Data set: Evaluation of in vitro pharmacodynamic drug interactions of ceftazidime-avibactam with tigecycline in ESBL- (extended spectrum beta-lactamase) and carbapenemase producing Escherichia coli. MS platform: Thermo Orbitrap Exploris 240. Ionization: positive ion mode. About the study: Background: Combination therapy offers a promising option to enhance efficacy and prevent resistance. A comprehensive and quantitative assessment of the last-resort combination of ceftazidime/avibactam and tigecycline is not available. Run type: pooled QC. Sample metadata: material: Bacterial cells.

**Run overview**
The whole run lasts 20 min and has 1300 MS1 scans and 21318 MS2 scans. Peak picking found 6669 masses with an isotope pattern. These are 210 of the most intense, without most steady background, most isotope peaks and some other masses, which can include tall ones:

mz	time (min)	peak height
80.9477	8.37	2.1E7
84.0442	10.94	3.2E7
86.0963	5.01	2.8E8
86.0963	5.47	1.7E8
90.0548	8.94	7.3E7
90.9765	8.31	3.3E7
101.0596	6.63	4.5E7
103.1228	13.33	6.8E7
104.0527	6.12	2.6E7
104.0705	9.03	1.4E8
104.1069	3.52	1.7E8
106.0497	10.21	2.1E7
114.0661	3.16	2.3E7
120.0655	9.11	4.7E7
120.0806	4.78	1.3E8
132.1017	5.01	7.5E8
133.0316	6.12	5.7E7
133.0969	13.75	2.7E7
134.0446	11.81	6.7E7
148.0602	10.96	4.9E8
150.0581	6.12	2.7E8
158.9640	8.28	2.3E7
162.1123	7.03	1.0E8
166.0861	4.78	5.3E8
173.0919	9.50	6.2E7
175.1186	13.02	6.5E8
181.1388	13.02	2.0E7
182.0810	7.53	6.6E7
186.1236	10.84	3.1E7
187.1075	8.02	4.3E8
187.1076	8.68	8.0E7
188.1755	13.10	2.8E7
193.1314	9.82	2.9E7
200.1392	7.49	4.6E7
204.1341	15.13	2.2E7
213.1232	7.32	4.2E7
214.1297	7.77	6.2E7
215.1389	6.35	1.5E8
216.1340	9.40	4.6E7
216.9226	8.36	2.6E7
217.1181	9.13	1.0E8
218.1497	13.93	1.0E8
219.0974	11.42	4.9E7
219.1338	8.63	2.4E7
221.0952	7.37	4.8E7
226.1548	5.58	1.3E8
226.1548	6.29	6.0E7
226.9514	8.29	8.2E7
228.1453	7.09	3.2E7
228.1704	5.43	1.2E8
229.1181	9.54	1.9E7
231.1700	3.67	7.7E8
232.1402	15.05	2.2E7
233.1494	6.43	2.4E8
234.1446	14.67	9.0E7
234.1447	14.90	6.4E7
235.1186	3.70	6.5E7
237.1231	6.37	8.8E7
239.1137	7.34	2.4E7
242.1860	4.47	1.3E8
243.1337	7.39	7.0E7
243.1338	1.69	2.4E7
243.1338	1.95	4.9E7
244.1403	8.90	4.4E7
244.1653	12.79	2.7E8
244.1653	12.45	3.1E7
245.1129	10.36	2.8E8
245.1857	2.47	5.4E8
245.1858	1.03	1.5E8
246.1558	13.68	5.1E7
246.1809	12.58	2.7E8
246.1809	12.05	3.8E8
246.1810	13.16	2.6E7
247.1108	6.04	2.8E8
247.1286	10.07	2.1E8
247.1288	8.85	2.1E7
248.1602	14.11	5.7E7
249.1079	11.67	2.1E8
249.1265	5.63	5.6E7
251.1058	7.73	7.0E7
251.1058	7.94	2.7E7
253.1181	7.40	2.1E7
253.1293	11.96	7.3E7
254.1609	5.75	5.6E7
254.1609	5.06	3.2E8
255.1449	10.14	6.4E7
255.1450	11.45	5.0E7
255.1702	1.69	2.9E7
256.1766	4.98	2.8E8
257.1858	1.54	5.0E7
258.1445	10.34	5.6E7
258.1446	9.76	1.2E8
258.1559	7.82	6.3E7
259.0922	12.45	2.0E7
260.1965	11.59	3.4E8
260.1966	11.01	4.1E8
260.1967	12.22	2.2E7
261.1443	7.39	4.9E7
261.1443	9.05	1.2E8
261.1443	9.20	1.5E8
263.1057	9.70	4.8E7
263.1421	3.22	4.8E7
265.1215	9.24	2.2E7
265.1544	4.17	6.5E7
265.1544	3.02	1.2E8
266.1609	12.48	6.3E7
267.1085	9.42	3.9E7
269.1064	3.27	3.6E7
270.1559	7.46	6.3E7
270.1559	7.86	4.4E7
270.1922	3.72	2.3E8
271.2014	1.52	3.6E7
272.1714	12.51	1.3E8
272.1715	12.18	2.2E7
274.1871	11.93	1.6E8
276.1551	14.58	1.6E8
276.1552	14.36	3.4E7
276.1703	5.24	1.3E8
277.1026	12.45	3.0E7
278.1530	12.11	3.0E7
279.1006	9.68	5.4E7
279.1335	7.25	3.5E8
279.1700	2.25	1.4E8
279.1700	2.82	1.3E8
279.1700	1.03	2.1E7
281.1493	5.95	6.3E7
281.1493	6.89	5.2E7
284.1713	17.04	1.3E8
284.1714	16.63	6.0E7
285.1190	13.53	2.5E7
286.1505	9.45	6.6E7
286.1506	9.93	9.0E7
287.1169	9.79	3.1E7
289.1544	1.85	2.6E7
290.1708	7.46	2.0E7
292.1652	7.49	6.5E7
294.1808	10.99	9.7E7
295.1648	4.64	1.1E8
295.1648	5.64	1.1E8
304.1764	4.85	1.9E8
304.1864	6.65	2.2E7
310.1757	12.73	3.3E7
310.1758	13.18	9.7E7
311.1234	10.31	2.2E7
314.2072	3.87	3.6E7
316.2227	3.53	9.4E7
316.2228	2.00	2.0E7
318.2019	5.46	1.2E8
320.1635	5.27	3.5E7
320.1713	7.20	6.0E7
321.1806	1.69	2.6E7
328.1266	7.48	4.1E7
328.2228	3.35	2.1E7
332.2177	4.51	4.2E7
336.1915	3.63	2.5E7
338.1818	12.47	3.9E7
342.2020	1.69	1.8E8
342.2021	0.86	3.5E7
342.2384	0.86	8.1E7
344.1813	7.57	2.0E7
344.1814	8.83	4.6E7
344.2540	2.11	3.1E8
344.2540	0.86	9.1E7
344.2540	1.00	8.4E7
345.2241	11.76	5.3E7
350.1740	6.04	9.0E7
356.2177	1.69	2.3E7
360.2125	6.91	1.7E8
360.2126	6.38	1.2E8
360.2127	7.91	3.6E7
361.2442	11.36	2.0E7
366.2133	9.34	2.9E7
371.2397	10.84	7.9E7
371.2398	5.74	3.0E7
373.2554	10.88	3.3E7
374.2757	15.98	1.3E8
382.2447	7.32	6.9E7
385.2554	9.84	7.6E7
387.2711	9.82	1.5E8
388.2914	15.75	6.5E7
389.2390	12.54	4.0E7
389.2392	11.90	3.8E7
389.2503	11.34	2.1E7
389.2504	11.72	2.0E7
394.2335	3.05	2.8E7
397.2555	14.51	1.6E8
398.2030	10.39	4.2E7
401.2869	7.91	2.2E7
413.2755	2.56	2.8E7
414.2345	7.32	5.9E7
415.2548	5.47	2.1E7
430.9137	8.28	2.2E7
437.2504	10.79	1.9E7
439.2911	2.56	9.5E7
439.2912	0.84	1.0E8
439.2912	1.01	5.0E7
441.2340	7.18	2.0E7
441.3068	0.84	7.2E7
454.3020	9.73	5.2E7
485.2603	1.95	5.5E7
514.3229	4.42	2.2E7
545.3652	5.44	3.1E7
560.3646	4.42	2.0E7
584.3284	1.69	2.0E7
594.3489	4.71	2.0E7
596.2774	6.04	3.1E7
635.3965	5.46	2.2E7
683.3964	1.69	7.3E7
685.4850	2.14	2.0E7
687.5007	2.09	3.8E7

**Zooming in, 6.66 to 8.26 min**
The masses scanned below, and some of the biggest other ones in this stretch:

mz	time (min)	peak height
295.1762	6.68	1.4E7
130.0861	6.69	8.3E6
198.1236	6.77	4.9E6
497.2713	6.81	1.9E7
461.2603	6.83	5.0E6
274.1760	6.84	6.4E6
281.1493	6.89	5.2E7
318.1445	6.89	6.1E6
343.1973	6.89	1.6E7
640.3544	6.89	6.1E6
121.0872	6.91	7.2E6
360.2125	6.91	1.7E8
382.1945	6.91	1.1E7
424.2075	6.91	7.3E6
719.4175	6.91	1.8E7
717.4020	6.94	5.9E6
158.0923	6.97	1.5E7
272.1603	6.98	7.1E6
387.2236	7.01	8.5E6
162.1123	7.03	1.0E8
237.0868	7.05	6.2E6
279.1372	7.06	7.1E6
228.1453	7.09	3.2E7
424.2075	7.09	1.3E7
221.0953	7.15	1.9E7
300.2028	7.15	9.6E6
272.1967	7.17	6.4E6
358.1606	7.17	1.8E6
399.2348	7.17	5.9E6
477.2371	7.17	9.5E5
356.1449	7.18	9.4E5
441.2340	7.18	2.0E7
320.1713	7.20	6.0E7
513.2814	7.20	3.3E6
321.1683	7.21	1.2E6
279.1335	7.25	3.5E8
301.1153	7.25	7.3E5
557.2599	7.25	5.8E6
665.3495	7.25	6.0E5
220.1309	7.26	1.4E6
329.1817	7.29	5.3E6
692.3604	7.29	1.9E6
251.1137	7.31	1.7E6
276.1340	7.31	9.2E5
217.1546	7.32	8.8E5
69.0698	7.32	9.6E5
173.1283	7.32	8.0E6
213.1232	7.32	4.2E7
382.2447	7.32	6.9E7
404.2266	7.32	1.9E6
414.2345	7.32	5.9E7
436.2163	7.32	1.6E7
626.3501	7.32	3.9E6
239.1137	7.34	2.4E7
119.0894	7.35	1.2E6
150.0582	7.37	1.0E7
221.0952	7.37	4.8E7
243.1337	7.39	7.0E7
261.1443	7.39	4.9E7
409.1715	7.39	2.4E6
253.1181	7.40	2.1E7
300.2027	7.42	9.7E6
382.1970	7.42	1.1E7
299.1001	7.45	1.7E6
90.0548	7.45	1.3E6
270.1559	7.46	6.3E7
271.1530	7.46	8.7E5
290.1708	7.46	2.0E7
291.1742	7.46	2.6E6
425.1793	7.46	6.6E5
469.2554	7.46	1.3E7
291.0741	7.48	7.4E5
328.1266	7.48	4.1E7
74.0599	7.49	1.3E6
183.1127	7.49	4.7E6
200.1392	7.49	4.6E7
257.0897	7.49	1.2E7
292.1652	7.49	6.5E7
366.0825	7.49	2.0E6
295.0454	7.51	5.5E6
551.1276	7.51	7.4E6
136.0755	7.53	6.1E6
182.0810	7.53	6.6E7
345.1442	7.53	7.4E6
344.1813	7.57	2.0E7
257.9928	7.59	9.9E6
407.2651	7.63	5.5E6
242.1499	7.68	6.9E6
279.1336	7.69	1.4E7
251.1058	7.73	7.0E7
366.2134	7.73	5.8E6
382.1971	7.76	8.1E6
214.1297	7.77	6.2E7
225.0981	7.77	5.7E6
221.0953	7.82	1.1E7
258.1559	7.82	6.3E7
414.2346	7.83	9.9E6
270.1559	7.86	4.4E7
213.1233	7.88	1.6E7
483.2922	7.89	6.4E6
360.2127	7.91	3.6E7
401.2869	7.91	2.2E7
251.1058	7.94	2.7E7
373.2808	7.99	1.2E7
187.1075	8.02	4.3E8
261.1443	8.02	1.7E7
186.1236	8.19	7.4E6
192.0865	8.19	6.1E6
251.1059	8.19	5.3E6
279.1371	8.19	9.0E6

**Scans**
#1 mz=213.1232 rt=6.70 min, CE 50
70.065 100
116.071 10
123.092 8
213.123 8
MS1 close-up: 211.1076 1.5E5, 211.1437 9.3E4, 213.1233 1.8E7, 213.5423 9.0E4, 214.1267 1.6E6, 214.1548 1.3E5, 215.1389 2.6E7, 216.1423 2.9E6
[M+H]+ of C10H16N2O3; a weak lead is Pro-Pro, O=C(O)C1CCCN1C(=O)C1CCCN1 or something close to it. Class: Carboxylic acids and derivatives.
Assigned peaks: 70.065 C4H8N+; 116.071 C5H10NO2+ (loss of C5H7NO); 123.092 C7H11N2+ (loss of C3H6O3); 213.123 C10H17N2O3+ (precursor)

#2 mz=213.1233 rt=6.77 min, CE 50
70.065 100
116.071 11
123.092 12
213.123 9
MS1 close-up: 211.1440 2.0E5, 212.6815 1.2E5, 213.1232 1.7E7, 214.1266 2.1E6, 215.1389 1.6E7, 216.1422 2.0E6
[M+H]+ of C10H16N2O3; a weak lead is Pro-Pro, O=C(O)C1CCCN1C(=O)C1CCCN1 or something close to it. Class: Carboxylic acids and derivatives.
Assigned peaks: 70.065 C4H8N+; 116.071 C5H10NO2+ (loss of C5H7NO); 123.092 C7H11N2+ (loss of C3H6O3); 213.123 C10H17N2O3+ (precursor)

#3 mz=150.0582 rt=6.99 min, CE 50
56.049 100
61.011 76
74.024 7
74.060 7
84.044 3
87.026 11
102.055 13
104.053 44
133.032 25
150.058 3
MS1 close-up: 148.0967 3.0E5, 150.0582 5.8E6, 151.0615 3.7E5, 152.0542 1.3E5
[M+H]+ of Methionine (C5H11NO2S); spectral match. CSCCC(N)C(=O)O. Class: Carboxylic acids and derivatives.
Assigned peaks: 56.049 C3H6N+ (loss of C2H6O2S); 61.011 C2H5S+ (loss of C3H7NO2); 74.024 C2H4NO2+ (loss of C3H8S); 74.060 C3H8NO+ (loss of C2H4OS); 84.044 C4H6NO+; 87.026 C4H7S+ (loss of CH5NO2); 102.055 C4H8NO2+ (loss of CH4S); 104.053 C4H10NS+ (loss of CH2O2); 133.032 C5H9O2S+ (loss of NH3); 150.058 C5H12NO2S+ (precursor)

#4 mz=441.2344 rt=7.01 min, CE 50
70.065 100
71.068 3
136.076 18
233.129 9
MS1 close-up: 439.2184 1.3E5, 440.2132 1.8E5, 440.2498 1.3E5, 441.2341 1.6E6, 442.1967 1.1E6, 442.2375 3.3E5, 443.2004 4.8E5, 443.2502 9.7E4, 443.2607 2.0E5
Ion C20H33N4O7+, likely [M+H]+ of C20H32N4O7; structure open. Class: Polypeptides.
Chance of each structure for C20H32N4O7 [M+H]+: CC(C)C(NC(=O)C1CCCN1)C(=O)N1CCCC1C(=O)NC(CCC(=O)O)C(=O)O (in silico): 16%; CC(C)C(N)C(=O)N1CCCC1C(=O)N1CCCC1C(=O)NC(CCC(=O)O)C(=O)O (in silico): 3%; other: 81%
Assigned peaks: 70.065 C4H8N+; 136.076 C8H10NO+; 233.129 C13H17N2O2+

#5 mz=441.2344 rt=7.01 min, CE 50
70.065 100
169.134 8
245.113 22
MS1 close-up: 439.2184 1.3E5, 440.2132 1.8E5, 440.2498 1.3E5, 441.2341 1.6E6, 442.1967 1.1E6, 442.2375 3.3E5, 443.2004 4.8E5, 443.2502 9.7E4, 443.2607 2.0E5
Ion C20H33N4O7+, likely [M+H]+ of C20H32N4O7; structure open. Class: Polypeptides.
Chance of each structure for C20H32N4O7 [M+H]+: CC(C)C(NC(=O)C1CCCN1)C(=O)N1CCCC1C(=O)NC(CCC(=O)O)C(=O)O (in silico): 16%; CC(C)C(N)C(=O)N1CCCC1C(=O)N1CCCC1C(=O)NC(CCC(=O)O)C(=O)O (in silico): 3%; other: 81%
Assigned peaks: 70.065 C4H8N+; 169.134 C9H17N2O+; 245.113 C10H17N2O5+

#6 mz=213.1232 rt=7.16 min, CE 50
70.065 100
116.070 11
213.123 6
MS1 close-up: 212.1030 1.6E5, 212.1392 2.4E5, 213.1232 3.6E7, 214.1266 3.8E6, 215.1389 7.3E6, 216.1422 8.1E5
[M+H]+ of C10H16N2O3; a weak lead is Pro-Pro, O=C(O)C1CCCN1C(=O)C1CCCN1 or something close to it. Class: Carboxylic acids and derivatives.
Assigned peaks: 70.065 C4H8N+; 116.070 C5H10NO2+ (loss of C5H7NO); 213.123 C10H17N2O3+ (precursor)

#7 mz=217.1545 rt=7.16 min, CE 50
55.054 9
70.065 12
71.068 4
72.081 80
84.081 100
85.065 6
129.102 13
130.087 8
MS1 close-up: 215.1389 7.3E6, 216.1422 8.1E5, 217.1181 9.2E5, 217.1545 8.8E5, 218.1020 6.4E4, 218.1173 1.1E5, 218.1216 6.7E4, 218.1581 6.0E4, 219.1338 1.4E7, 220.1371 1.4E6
Ion C10H21N2O3+, likely [M+H]+ of C10H20N2O3; structure open. The spectrum may be mixed.
Chance of each structure for C10H20N2O3 [M+H]+: Valylvaline, CC(C)C(N)C(=O)NC(C(=O)O)C(C)C: 12%; other: 88%
Assigned peaks: 55.054 C4H7+; 70.065 C4H8N+; 72.081 C4H10N+; 84.081 C5H10N+; 85.065 C5H9O+; 129.102 C6H13N2O+ (loss of C4H8O2); 130.087 C6H12NO2+ (loss of C4H9NO)

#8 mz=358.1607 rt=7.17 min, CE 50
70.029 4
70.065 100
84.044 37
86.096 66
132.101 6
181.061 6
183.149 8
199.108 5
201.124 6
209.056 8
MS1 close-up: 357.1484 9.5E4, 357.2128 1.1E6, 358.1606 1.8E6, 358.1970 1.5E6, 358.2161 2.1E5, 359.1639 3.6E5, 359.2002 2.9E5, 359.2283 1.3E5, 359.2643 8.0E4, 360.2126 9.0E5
Ion C15H24N3O7+, likely [M+H]+ of C15H23N3O7; structure open.
Chance of each structure for C15H23N3O7 [M+H]+: CCC(C)C(NC(=O)C(CC(=O)O)NC(=O)C1CCC(=O)N1)C(=O)O (in silico): 14%; other: 86%
Assigned peaks: 70.065 C4H8N+; 84.044 C4H6NO+; 86.096 C5H12N+; 132.101 C6H14NO2+; 181.061 C8H9N2O3+; 183.149 C10H19N2O+; 199.108 C9H15N2O3+; 201.124 C9H17N2O3+; 209.056 C9H9N2O4+

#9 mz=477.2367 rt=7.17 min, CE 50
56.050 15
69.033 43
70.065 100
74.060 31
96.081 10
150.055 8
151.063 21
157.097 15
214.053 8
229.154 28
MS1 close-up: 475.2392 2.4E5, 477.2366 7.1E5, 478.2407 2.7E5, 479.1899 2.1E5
Ion C20H37N4O7S+, likely [M+H]+ of C20H36N4O7S; structure open. Class: Polypeptides. A better scan would help confirm this.
Assigned peaks: 56.050 C3H6N+; 69.033 C4H5O+; 70.065 C4H8N+; 74.060 C3H8NO+; 96.081 C6H10N+; 150.055 C8H8NO2+; 151.063 C8H9NO2+•; 157.097 C7H13N2O2+; 214.053 C9H12NO3S+; 229.154 C11H21N2O3+

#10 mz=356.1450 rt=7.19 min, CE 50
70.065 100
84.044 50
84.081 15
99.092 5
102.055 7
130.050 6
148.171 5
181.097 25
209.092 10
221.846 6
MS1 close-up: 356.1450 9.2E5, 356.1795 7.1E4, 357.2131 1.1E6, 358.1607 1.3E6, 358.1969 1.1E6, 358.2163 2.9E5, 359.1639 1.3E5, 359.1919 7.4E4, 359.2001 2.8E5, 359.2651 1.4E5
Ion C15H22N3O7+, likely [M+H]+ of C15H21N3O7; structure open. Class: Polypeptides.
Chance of each structure: O=C(O)CCC(NC(=O)C1CCCN1C(=O)C1CCC(=O)N1)C(=O)O as [M+H]+ (in silico): 18%; Glu-Pro-Glu, NC(CCC(=O)O)C(=O)N1CCCC1C(=O)NC(CCC(=O)O)C(=O)O as [M+H-H2O]+: 4%; other: 78%
Assigned peaks: 70.065 C4H8N+; 84.044 C4H6NO+; 84.081 C5H10N+; 99.092 C5H11N2+; 102.055 C4H8NO2+; 130.050 C5H8NO3+; 181.097 C9H13N2O2+; 209.092 C10H13N2O3+

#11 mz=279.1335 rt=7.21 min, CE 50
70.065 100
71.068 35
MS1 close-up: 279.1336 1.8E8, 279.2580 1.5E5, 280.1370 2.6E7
Ion C14H19N2O4+, likely [M+H]+ of C14H18N2O4; structure open. Class: Carboxylic acids and derivatives.
Chance of each structure for C14H18N2O4 [M+H]+: prolyltyrosine, O=C(O)C(Cc1ccc(O)cc1)NC(=O)C1CCCN1: 45%; other: 55%
Assigned peaks: 70.065 C4H8N+

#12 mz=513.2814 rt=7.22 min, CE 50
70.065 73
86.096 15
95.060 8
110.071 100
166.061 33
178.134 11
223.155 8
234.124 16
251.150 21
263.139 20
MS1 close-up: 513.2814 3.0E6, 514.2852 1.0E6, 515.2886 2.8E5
[M+H]+ of C26H36N6O5; a weak lead is Angiotensin I/II (5-8), CCC(C)C(N)C(=O)NC(Cc1cnc[nH]1)C(=O)N1CCCC1C(=O)NC(Cc1ccccc1)C(=O)O or something close to it. Class: Polypeptides.
Assigned peaks: 70.065 C4H8N+; 86.096 C5H12N+; 95.060 C5H7N2+; 110.071 C5H8N3+; 166.061 C7H8N3O2+; 178.134 C10H16N3+; 223.155 C11H19N4O+; 234.124 C12H16N3O2+; 251.150 C12H19N4O2+; 263.139 C14H19N2O3+

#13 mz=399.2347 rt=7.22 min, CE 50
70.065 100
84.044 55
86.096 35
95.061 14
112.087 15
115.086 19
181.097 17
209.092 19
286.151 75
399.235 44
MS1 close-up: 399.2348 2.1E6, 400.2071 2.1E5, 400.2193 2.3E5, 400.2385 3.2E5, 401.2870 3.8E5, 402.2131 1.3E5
Probably not a sample metabolite as such: magnesium adduct ion, MgC18H35N2O6+.

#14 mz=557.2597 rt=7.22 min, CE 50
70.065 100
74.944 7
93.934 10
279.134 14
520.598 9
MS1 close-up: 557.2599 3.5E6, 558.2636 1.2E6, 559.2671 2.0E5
Appears at about the same time as scan 11, and together they fit one molecule, C14H18N2O4, as [M+H]+ there and [2M+H]+ here. The ion is then C28H37N4O8+.
Assigned peaks: 70.065 C4H8N+; 279.134 C14H19N2O4+

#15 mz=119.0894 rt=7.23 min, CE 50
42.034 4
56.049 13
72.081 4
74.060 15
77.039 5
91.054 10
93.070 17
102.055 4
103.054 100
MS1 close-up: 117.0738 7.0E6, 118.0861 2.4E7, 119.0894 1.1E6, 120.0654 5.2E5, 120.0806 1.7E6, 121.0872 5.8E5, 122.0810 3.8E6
No formula scored well. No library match.

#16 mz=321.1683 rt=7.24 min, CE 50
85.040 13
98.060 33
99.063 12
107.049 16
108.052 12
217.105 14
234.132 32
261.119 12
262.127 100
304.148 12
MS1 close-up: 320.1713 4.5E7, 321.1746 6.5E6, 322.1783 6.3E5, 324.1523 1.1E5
Probably not a sample metabolite as such: magnesium adduct ion, MgC12H29N2O4S+. The spectrum may be mixed.

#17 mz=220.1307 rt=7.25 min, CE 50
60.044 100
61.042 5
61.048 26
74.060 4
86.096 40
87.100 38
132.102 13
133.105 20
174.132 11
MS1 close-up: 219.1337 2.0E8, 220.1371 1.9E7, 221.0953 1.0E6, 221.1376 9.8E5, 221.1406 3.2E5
Low-mass fragments fit 132.102 C6H14NO2+, 86.096 C5H12N+, 60.044 C2H6NO+. Possible markers: 86.096 (leucine or isoleucine immonium). No formula scored well. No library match. The spectrum may be mixed.

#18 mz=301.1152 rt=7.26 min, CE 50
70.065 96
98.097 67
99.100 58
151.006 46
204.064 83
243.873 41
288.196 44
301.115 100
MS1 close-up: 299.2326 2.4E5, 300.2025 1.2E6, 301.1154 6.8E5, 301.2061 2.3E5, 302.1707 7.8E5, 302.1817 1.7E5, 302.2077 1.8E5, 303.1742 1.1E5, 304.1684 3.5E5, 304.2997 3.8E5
Elutes with scan 11, and together they fit one molecule, C14H18N2O4, as [M+H]+ there and [M+Na]+ here. The ion is then C14H18N2NaO4+.

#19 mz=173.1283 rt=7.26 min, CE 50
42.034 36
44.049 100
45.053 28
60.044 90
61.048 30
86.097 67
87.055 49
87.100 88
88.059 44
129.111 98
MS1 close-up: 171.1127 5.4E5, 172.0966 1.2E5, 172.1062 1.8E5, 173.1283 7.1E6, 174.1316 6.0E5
Tentative composition C8H17N2O2+. May be an in-source fragment.
Assigned peaks: 42.034 C2H4N+; 44.049 C2H6N+; 60.044 C2H6NO+; 86.097 C5H12N+ (loss of C3H5NO2); 87.055 C3H7N2O+ (loss of C5H10O)

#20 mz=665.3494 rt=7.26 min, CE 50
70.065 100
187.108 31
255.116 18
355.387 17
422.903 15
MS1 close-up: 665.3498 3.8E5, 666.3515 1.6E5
Low-mass fragments fit 70.065 C4H8N+. Possible markers: 70.065 (proline immonium). Candidate ion formulas, none certain: C41H50N2O4P+ 0.14. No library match.

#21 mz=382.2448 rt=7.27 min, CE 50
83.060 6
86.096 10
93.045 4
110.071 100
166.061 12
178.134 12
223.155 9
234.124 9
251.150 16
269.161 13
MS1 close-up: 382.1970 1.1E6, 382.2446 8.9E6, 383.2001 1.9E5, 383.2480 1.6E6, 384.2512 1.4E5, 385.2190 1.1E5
Ion C18H32N5O4+, likely [M+H]+ of C18H31N5O4; structure open. Class: Polypeptides.
Chance of each structure for C18H31N5O4 [M+H]+: CC(C)CC(N)C(=O)NC(Cc1cnc[nH]1)C(=O)NC(CC(C)C)C(=O)O: 15%; CCC(C)C(NC(=O)C(Cc1cnc[nH]1)NC(=O)C(N)CC(C)C)C(=O)O: 9%; CCC(C)C(N)C(=O)NC(Cc1cnc[nH]1)C(=O)NC(CC(C)C)C(=O)O: 5%; CCC(C)C(N)C(=O)NC(Cc1cnc[nH]1)C(=O)NC(C(=O)O)C(C)CC: 4%; other: 67%
Assigned peaks: 83.060 C4H7N2+; 86.096 C5H12N+; 93.045 C5H5N2+; 110.071 C5H8N3+; 166.061 C7H8N3O2+; 178.134 C10H16N3+; 223.155 C11H19N4O+; 234.124 C12H16N3O2+; 251.150 C12H19N4O2+; 269.161 C12H21N4O3+

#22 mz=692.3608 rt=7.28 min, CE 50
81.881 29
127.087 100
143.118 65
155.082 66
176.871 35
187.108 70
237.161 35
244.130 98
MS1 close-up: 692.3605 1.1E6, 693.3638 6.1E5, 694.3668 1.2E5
Ion C32H50N7O10+, likely [2M+NH4]+ of C16H23N3O5; structure open. This ion alone may not settle the call.
Assigned peaks: 127.087 C6H11N2O+; 143.118 C7H15N2O+; 155.082 C7H11N2O2+; 187.108 C8H15N2O3+

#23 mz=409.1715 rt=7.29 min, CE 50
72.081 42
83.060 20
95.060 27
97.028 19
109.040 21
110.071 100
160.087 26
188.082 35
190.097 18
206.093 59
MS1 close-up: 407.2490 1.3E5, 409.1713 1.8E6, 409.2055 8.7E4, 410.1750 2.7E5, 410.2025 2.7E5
Precursor loses C8H13NO5 to 206.093. Candidate ion formulas, none certain: C18H25N4O7+ 0.50. The first would be C18H24N4O7 as [M+H]+. Assuming C18H25N4O7+: assigned product ions: 206.093 C10H12N3O2+, 190.097 C10H12N3O+, 188.082 C10H10N3O+, 160.087 C9H10N3+, 110.071 C5H8N3+, 109.040 C5H5N2O+, 97.028 C5H5O2+, 95.060 C5H7N2+, 83.060 C4H7N2+, 72.081 C4H10N+. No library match.

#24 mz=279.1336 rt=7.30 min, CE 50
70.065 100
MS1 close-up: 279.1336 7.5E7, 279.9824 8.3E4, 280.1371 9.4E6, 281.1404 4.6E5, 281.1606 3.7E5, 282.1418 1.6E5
Ion C14H19N2O4+, likely [M+H]+ of C14H18N2O4; structure open. Class: Carboxylic acids and derivatives. A better scan would help confirm this.
Chance of each structure for C14H18N2O4 [M+H]+: prolyltyrosine, O=C(O)C(Cc1ccc(O)cc1)NC(=O)C1CCCN1: 41%; other: 59%
Assigned peaks: 70.065 C4H8N+

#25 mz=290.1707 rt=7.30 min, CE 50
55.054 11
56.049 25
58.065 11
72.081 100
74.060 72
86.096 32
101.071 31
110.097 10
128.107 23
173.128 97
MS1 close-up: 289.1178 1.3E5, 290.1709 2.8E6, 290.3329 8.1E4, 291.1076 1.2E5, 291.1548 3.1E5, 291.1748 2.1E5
[M+H]+ of C12H23N3O5; a weak lead is Thr-Val-Ala, CC(NC(=O)C(NC(=O)C(N)C(C)O)C(C)C)C(=O)O or something close to it.
Assigned peaks: 55.054 C4H7+; 56.049 C3H6N+; 58.065 C3H8N+; 72.081 C4H10N+; 74.060 C3H8NO+; 86.096 C5H12N+; 101.071 C4H9N2O+; 110.097 C7H12N+; 128.107 C7H14NO+; 173.128 C8H17N2O2+

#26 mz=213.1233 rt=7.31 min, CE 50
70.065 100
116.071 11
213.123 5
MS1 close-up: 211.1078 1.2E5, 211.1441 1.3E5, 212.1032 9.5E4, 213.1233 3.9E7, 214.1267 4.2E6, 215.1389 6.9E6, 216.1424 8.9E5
[M+H]+ of C10H16N2O3; a weak lead is Pro-Pro, O=C(O)C1CCCN1C(=O)C1CCCN1 or something close to it. Class: Carboxylic acids and derivatives.
Assigned peaks: 70.065 C4H8N+; 116.071 C5H10NO2+ (loss of C5H7NO); 213.123 C10H17N2O3+ (precursor)

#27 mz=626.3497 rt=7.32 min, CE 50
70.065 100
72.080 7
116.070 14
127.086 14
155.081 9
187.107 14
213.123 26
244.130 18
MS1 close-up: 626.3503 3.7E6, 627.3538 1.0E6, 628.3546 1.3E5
Low-mass fragments fit 155.081 C7H11N2O2+, 127.086 C6H11N2O+, 116.070 C5H10NO2+, 72.080 C4H10N+, 70.065 C4H8N+. Possible markers: 70.065 (proline immonium). Candidate ion formulas, none certain: C28H48N7O9+ 0.10. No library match.

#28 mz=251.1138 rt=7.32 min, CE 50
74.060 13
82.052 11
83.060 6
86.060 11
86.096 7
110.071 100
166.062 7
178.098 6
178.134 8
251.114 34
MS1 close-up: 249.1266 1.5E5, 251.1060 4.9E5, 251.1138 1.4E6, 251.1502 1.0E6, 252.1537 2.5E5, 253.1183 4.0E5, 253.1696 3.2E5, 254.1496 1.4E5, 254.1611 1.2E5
Ion C11H15N4O3+, likely [M+H]+ of C11H14N4O3; structure open. Class: Carboxylic acids and derivatives. The spectrum may be mixed.
Assigned peaks: 74.060 C3H8NO+; 83.060 C4H7N2+; 86.060 C4H8NO+; 86.096 C5H12N+; 110.071 C5H8N3+; 166.062 C7H8N3O2+ (loss of C4H7NO); 178.098 C9H12N3O+ (loss of C2H3NO2); 251.114 C11H15N4O3+ (precursor)

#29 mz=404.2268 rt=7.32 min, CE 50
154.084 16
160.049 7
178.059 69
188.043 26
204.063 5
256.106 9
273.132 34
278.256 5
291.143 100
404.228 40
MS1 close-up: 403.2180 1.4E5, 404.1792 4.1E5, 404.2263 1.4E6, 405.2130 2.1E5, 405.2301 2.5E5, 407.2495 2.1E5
Comes out with scan 21, and the two masses fit one molecule, C18H31N5O4, as [M+H]+ there and [M+Na]+ here. [M+Na]+ of C18H31N5O4; a weak lead is CCC(C)C(NC(=O)C(Cc1cnc[nH]1)NC(=O)C(N)CC(C)C)C(=O)O or something close to it. Class: Polypeptides.
Assigned peaks: 154.084 C6H13NNaO2+; 160.049 C6H7N3NaO+; 178.059 C6H9N3NaO2+; 188.043 C7H7N3NaO2+; 204.063 C9H11NNaO3+; 256.106 C12H15N3NaO2+; 273.132 C12H18N4NaO2+; 291.143 C12H20N4NaO3+; 404.228 C18H31N5NaO4+ (precursor)

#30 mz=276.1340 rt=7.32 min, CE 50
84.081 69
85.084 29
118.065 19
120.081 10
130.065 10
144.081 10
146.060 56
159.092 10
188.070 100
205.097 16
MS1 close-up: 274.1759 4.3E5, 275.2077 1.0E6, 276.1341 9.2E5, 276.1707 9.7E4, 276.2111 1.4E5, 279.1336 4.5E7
[M+H]+ of C14H17N3O3; a weak lead is Alanyl-tryptophan, CC(N)C(=O)NC(Cc1c[nH]c2ccccc12)C(=O)O or something close to it. Class: Carboxylic acids and derivatives.
Assigned peaks: 84.081 C5H10N+; 118.065 C8H8N+; 120.081 C8H10N+; 130.065 C9H8N+; 144.081 C10H10N+; 146.060 C9H8NO+; 159.092 C10H11N2+; 188.070 C11H10NO2+ (loss of C3H8N2O); 205.097 C11H13N2O2+ (loss of C3H5NO)

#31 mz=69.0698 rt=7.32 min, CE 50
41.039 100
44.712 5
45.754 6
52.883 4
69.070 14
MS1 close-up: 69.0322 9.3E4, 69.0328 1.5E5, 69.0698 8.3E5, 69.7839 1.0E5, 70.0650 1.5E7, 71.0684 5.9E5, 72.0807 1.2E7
Composition C5H9+; not identified further. A better scan would help confirm this.
Assigned peaks: 41.039 C3H5+ (loss of C2H4); 69.070 C5H9+ (precursor)

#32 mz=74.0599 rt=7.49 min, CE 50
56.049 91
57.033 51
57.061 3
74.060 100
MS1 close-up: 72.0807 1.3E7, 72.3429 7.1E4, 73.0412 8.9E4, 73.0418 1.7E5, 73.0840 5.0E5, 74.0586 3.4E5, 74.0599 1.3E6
Composition C3H8NO+; not identified further. May be an in-source fragment.
Assigned peaks: 56.049 C3H6N+ (loss of H2O); 57.033 C3H5O+ (loss of NH3); 74.060 C3H8NO+ (precursor)

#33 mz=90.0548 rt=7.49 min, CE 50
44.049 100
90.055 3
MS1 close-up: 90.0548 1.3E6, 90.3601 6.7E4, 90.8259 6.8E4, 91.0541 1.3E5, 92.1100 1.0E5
Composition C3H8NO2+; not identified further. A better scan would help confirm this.
Chance of each structure for C3H7NO2 [M+H]+: Alanine, CC(N)C(=O)O: 10%; Sarcosine, CNCC(=O)O: 4%; beta-Alanine, NCCC(=O)O: 3%; other: 83%
Assigned peaks: 44.049 C2H6N+ (loss of CH2O2); 90.055 C3H8NO2+ (precursor)

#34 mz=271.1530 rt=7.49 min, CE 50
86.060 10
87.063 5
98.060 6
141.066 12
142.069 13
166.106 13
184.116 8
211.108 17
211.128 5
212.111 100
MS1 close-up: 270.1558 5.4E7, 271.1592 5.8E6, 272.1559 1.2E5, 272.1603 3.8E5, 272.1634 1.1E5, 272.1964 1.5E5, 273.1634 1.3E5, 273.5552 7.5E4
Low-mass fragments fit 98.060 C5H8NO+, 86.060 C4H8NO+. No formula scored well. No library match. The spectrum may be mixed.

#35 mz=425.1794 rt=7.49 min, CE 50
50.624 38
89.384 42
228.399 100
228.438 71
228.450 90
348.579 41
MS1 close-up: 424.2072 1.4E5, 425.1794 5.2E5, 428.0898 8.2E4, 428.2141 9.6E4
Tentative composition C17H30KN4O6+. This ion alone may not settle the call. Some main peaks are unassigned, so the spectrum may be mixed.

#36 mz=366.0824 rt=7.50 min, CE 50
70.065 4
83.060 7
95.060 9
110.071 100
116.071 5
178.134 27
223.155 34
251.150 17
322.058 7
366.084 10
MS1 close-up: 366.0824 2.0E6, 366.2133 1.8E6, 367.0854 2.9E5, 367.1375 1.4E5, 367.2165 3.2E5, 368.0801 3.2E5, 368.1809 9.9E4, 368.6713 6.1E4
Low-mass fragments fit 110.071 C5H8N3+, 95.060 C5H7N2+, 83.060 C4H7N2+. Possible markers: 110.071 (histidine immonium). No formula scored well. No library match.

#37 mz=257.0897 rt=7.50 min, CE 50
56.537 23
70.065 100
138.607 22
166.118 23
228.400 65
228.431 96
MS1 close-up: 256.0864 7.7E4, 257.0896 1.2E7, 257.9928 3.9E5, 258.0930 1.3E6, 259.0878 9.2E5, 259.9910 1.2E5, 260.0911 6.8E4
Tentative composition C9H18KN2O4+. This ion alone may not settle the call. Some main peaks are unassigned, so the spectrum may be mixed.

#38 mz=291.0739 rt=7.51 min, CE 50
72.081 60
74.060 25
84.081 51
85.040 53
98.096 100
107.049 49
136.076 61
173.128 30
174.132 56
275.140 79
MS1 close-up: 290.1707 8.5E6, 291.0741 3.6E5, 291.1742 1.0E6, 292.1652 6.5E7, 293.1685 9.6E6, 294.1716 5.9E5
[M+K]+ of C12H16N2O4: Ser-phe, NC(CO)C(=O)NC(Cc1ccccc1)C(=O)O, or an isomer much like it. Class: Carboxylic acids and derivatives. This ion alone may not settle the call.
Assigned peaks: 72.081 C4H10N+; 74.060 C3H8NO+; 84.081 C5H10N+; 85.040 C3H5N2O+; 98.096 C6H12N+; 107.049 C7H7O+; 136.076 C8H10NO+

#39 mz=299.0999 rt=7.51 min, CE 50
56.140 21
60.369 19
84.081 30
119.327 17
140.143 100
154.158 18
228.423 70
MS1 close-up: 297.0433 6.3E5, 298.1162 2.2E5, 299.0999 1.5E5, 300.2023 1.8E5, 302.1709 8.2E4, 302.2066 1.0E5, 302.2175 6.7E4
Ion C11H20KN2O5+, likely [M+K]+ of C11H20N2O5; structure open. Class: Carboxylic acids and derivatives. This ion alone may not settle the call.
Assigned peaks: 84.081 C5H10N+; 140.143 C9H18N+

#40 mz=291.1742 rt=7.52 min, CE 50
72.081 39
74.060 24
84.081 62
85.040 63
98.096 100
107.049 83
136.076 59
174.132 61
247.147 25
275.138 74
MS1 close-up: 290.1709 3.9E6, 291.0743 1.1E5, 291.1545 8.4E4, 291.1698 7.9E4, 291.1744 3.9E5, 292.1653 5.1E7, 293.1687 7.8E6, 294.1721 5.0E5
[M+H]+ of C12H23N3O5; a weak lead is Thr-Val-Ala, CC(NC(=O)C(NC(=O)C(N)C(C)O)C(C)C)C(=O)O or something close to it. What was isolated is the M+1 isotope of that ion.

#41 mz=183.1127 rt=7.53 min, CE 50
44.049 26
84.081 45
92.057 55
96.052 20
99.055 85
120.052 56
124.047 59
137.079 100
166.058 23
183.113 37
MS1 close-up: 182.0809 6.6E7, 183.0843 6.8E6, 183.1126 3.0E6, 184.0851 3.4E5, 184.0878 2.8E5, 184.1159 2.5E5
Composition C9H15N2O2+; not identified further. Class: Carboxylic acids and derivatives. The spectrum may be mixed.
Assigned peaks: 44.049 C2H6N+; 84.081 C5H10N+ (loss of C4H5NO2); 99.055 C4H7N2O+ (loss of C5H8O); 183.113 C9H15N2O2+ (precursor)

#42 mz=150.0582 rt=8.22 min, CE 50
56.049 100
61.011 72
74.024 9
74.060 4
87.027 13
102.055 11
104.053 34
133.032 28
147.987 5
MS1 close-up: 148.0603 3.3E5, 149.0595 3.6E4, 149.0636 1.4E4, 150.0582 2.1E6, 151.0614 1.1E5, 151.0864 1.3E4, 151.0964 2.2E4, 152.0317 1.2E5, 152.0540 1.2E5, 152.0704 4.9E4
Methionine, C5H11NO2S, [M+H]+, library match (level 2). SMILES CSCCC(N)C(=O)O Regioisomers cannot be ruled out by MS2. Compound class: Carboxylic acids and derivatives.
Assigned peaks: 56.049 C3H6N+ (loss of C2H6O2S); 61.011 C2H5S+ (loss of C3H7NO2); 74.024 C2H4NO2+ (loss of C3H8S); 74.060 C3H8NO+ (loss of C2H4OS); 87.027 C4H7S+ (loss of CH5NO2); 102.055 C4H8NO2+ (loss of CH4S); 104.053 C4H10NS+ (loss of CH2O2); 133.032 C5H9O2S+ (loss of NH3)

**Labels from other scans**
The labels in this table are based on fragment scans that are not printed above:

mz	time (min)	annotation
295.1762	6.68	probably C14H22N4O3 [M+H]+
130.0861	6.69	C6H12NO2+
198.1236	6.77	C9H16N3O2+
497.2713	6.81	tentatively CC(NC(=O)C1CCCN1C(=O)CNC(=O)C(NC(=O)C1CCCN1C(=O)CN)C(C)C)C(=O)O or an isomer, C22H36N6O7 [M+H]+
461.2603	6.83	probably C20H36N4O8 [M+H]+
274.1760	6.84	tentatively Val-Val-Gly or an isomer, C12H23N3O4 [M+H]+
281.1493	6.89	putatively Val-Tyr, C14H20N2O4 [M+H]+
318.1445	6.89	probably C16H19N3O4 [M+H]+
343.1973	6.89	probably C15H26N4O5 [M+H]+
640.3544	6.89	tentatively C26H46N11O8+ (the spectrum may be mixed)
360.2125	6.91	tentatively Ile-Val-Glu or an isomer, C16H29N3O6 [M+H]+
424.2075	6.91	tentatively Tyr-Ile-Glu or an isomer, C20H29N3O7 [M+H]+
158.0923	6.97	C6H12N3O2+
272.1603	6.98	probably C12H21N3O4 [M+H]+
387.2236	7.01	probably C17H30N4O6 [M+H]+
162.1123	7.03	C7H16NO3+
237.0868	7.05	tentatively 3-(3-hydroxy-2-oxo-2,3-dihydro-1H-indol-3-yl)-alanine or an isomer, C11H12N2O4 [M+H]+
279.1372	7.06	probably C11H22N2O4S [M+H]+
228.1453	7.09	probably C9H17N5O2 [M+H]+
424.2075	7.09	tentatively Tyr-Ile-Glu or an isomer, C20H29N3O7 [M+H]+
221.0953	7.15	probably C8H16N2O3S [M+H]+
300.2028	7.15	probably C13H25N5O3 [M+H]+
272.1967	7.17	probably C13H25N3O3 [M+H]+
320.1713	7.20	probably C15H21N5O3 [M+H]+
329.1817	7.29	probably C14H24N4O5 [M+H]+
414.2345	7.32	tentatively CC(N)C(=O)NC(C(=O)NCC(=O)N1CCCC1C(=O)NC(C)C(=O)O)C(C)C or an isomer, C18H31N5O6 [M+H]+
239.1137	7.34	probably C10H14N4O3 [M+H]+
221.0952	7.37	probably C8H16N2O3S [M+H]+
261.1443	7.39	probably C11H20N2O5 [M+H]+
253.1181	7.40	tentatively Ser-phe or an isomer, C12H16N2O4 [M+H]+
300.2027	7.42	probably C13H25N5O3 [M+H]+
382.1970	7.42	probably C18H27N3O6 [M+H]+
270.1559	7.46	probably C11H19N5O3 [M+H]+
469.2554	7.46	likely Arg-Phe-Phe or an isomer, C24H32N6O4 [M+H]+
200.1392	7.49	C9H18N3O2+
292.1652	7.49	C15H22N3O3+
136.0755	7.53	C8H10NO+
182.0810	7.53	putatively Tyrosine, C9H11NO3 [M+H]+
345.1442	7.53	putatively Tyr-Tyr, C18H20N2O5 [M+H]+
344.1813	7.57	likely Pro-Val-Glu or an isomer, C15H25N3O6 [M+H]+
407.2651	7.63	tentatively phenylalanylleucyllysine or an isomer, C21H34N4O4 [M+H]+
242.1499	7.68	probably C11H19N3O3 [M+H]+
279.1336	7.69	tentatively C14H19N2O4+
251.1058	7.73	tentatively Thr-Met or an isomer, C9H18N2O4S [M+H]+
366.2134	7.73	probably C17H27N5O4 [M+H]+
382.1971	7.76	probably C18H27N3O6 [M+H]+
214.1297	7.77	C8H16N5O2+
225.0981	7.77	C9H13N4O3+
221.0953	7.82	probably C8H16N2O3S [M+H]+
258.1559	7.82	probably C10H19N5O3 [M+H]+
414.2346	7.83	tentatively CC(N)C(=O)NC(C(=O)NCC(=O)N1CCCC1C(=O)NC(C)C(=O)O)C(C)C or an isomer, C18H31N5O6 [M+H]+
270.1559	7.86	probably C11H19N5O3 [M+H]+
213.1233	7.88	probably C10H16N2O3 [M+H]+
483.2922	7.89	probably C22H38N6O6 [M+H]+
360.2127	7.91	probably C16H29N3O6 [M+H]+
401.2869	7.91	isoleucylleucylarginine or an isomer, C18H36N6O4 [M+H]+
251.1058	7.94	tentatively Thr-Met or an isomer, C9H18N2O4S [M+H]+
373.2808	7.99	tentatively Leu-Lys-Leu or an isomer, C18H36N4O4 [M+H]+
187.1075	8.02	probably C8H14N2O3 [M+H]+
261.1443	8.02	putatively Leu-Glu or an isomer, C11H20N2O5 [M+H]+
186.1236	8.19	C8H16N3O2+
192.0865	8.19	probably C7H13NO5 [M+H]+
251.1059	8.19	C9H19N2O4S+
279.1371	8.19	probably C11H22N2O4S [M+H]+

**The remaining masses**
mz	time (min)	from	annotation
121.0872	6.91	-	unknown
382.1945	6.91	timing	probably [M+Na]+ of the molecule that gives 360.2125 (tentatively Ile-Val-Glu or an isomer)
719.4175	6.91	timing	probably [2M+H]+ of the molecule that gives 360.2125 (tentatively Ile-Val-Glu or an isomer)
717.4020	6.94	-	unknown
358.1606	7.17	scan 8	probably C15H23N3O7 [M+H]+
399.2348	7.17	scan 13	probably a magnesium adduct ion
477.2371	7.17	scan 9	probably C20H36N4O7S [M+H]+
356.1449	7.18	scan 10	probably C15H21N3O7 [M+H]+
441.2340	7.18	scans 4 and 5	probably C20H32N4O7 [M+H]+
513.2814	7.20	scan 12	tentatively Angiotensin I/II (5-8) or an isomer, C26H36N6O5 [M+H]+
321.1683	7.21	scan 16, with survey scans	probably an isotope peak of 320.1713
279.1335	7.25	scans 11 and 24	probably C14H18N2O4 [M+H]+
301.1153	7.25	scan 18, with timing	probably [M+Na]+ of the molecule that gives 279.1335 (C14H18N2O4)
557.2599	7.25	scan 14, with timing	probably [2M+H]+ of the molecule that gives 279.1335 (C14H18N2O4)
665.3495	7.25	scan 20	unknown
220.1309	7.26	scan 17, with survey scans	probably an isotope peak of 219.1337
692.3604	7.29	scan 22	probably C16H23N3O5 [2M+NH4]+
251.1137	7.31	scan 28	probably C11H14N4O3 [M+H]+ (the spectrum may be mixed)
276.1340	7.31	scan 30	tentatively Alanyl-tryptophan or an isomer, C14H17N3O3 [M+H]+
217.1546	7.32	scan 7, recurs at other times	probably C10H20N2O3 [M+H]+ (the spectrum may be mixed) (perhaps background, or a peak's tail)
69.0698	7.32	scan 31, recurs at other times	probably C5H9+ (perhaps background, or a peak's tail)
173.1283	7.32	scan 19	tentatively C8H17N2O2+
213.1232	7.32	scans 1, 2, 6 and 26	tentatively Pro-Pro or an isomer, C10H16N2O3 [M+H]+
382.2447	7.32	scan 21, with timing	probably [M+H]+ of the molecule that gives 404.2266 (C18H31N5O4)
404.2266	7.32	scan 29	tentatively CCC(C)C(NC(=O)C(Cc1cnc[nH]1)NC(=O)C(N)CC(C)C)C(=O)O or an isomer, C18H31N5O4 [M+Na]+
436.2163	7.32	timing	probably [M+Na]+ of the molecule that gives 414.2345 (C18H31N5O6)
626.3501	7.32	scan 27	unknown
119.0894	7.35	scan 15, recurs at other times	unknown (perhaps background, or a peak's tail)
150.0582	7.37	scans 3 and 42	putatively Methionine, C5H11NO2S [M+H]+
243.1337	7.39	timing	probably [M+H-H2O]+ of the molecule that gives 261.1443 (C11H20N2O5)
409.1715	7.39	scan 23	unknown
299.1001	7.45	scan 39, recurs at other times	probably C11H20N2O5 [M+K]+ (perhaps background, or a peak's tail)
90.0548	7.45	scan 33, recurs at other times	probably C3H8NO2+ (perhaps background, or a peak's tail)
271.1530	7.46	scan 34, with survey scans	probably an isotope peak of 270.1559
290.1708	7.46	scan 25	tentatively Thr-Val-Ala or an isomer, C12H23N3O5 [M+H]+
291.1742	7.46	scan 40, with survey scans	probably an isotope peak of 290.1708
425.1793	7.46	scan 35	tentatively C17H30KN4O6+ (the spectrum may be mixed)
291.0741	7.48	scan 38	likely Ser-phe or an isomer, C12H16N2O4 [M+K]+
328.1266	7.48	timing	probably [M+K]+ of the molecule that gives 290.1708 (tentatively Thr-Val-Ala or an isomer)
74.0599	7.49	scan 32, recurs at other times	C3H8NO+ (perhaps background, or a peak's tail)
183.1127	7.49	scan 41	C9H15N2O2+ (the spectrum may be mixed)
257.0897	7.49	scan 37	tentatively C9H18KN2O4+ (the spectrum may be mixed)
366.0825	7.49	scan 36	unknown
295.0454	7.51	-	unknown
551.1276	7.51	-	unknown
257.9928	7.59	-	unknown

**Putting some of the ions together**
- At 6.91 min, 3 masses probably come from one molecule, tentatively Ile-Val-Glu or an isomer (C16H29N3O6): 360.2125 [M+H]+, 382.1945 [M+Na]+ and 719.4175 [2M+H]+.
- At 7.25 min, 3 masses probably come from one molecule, C14H18N2O4: 279.1335 [M+H]+, 301.1153 [M+Na]+ and 557.2599 [2M+H]+.
- At 7.32 min, 2 masses probably come from one molecule, tentatively CCC(C)C(NC(=O)C(Cc1cnc[nH]1)NC(=O)C(N)CC(C)C)C(=O)O or an isomer (C18H31N5O4): 404.2266 [M+Na]+ and 382.2447 [M+H]+.
- At 7.32 min, 2 masses probably come from one molecule, tentatively CC(N)C(=O)NC(C(=O)NCC(=O)N1CCCC1C(=O)NC(C)C(=O)O)C(C)C or an isomer (C18H31N5O6): 414.2345 [M+H]+ and 436.2163 [M+Na]+.
- At 7.39 min, 2 masses probably come from one molecule, C11H20N2O5: 261.1443 [M+H]+ and 243.1337 [M+H-H2O]+.
- At 7.46 min, 2 masses probably come from one molecule, tentatively Thr-Val-Ala or an isomer (C12H23N3O5): 290.1708 [M+H]+ and 328.1266 [M+K]+.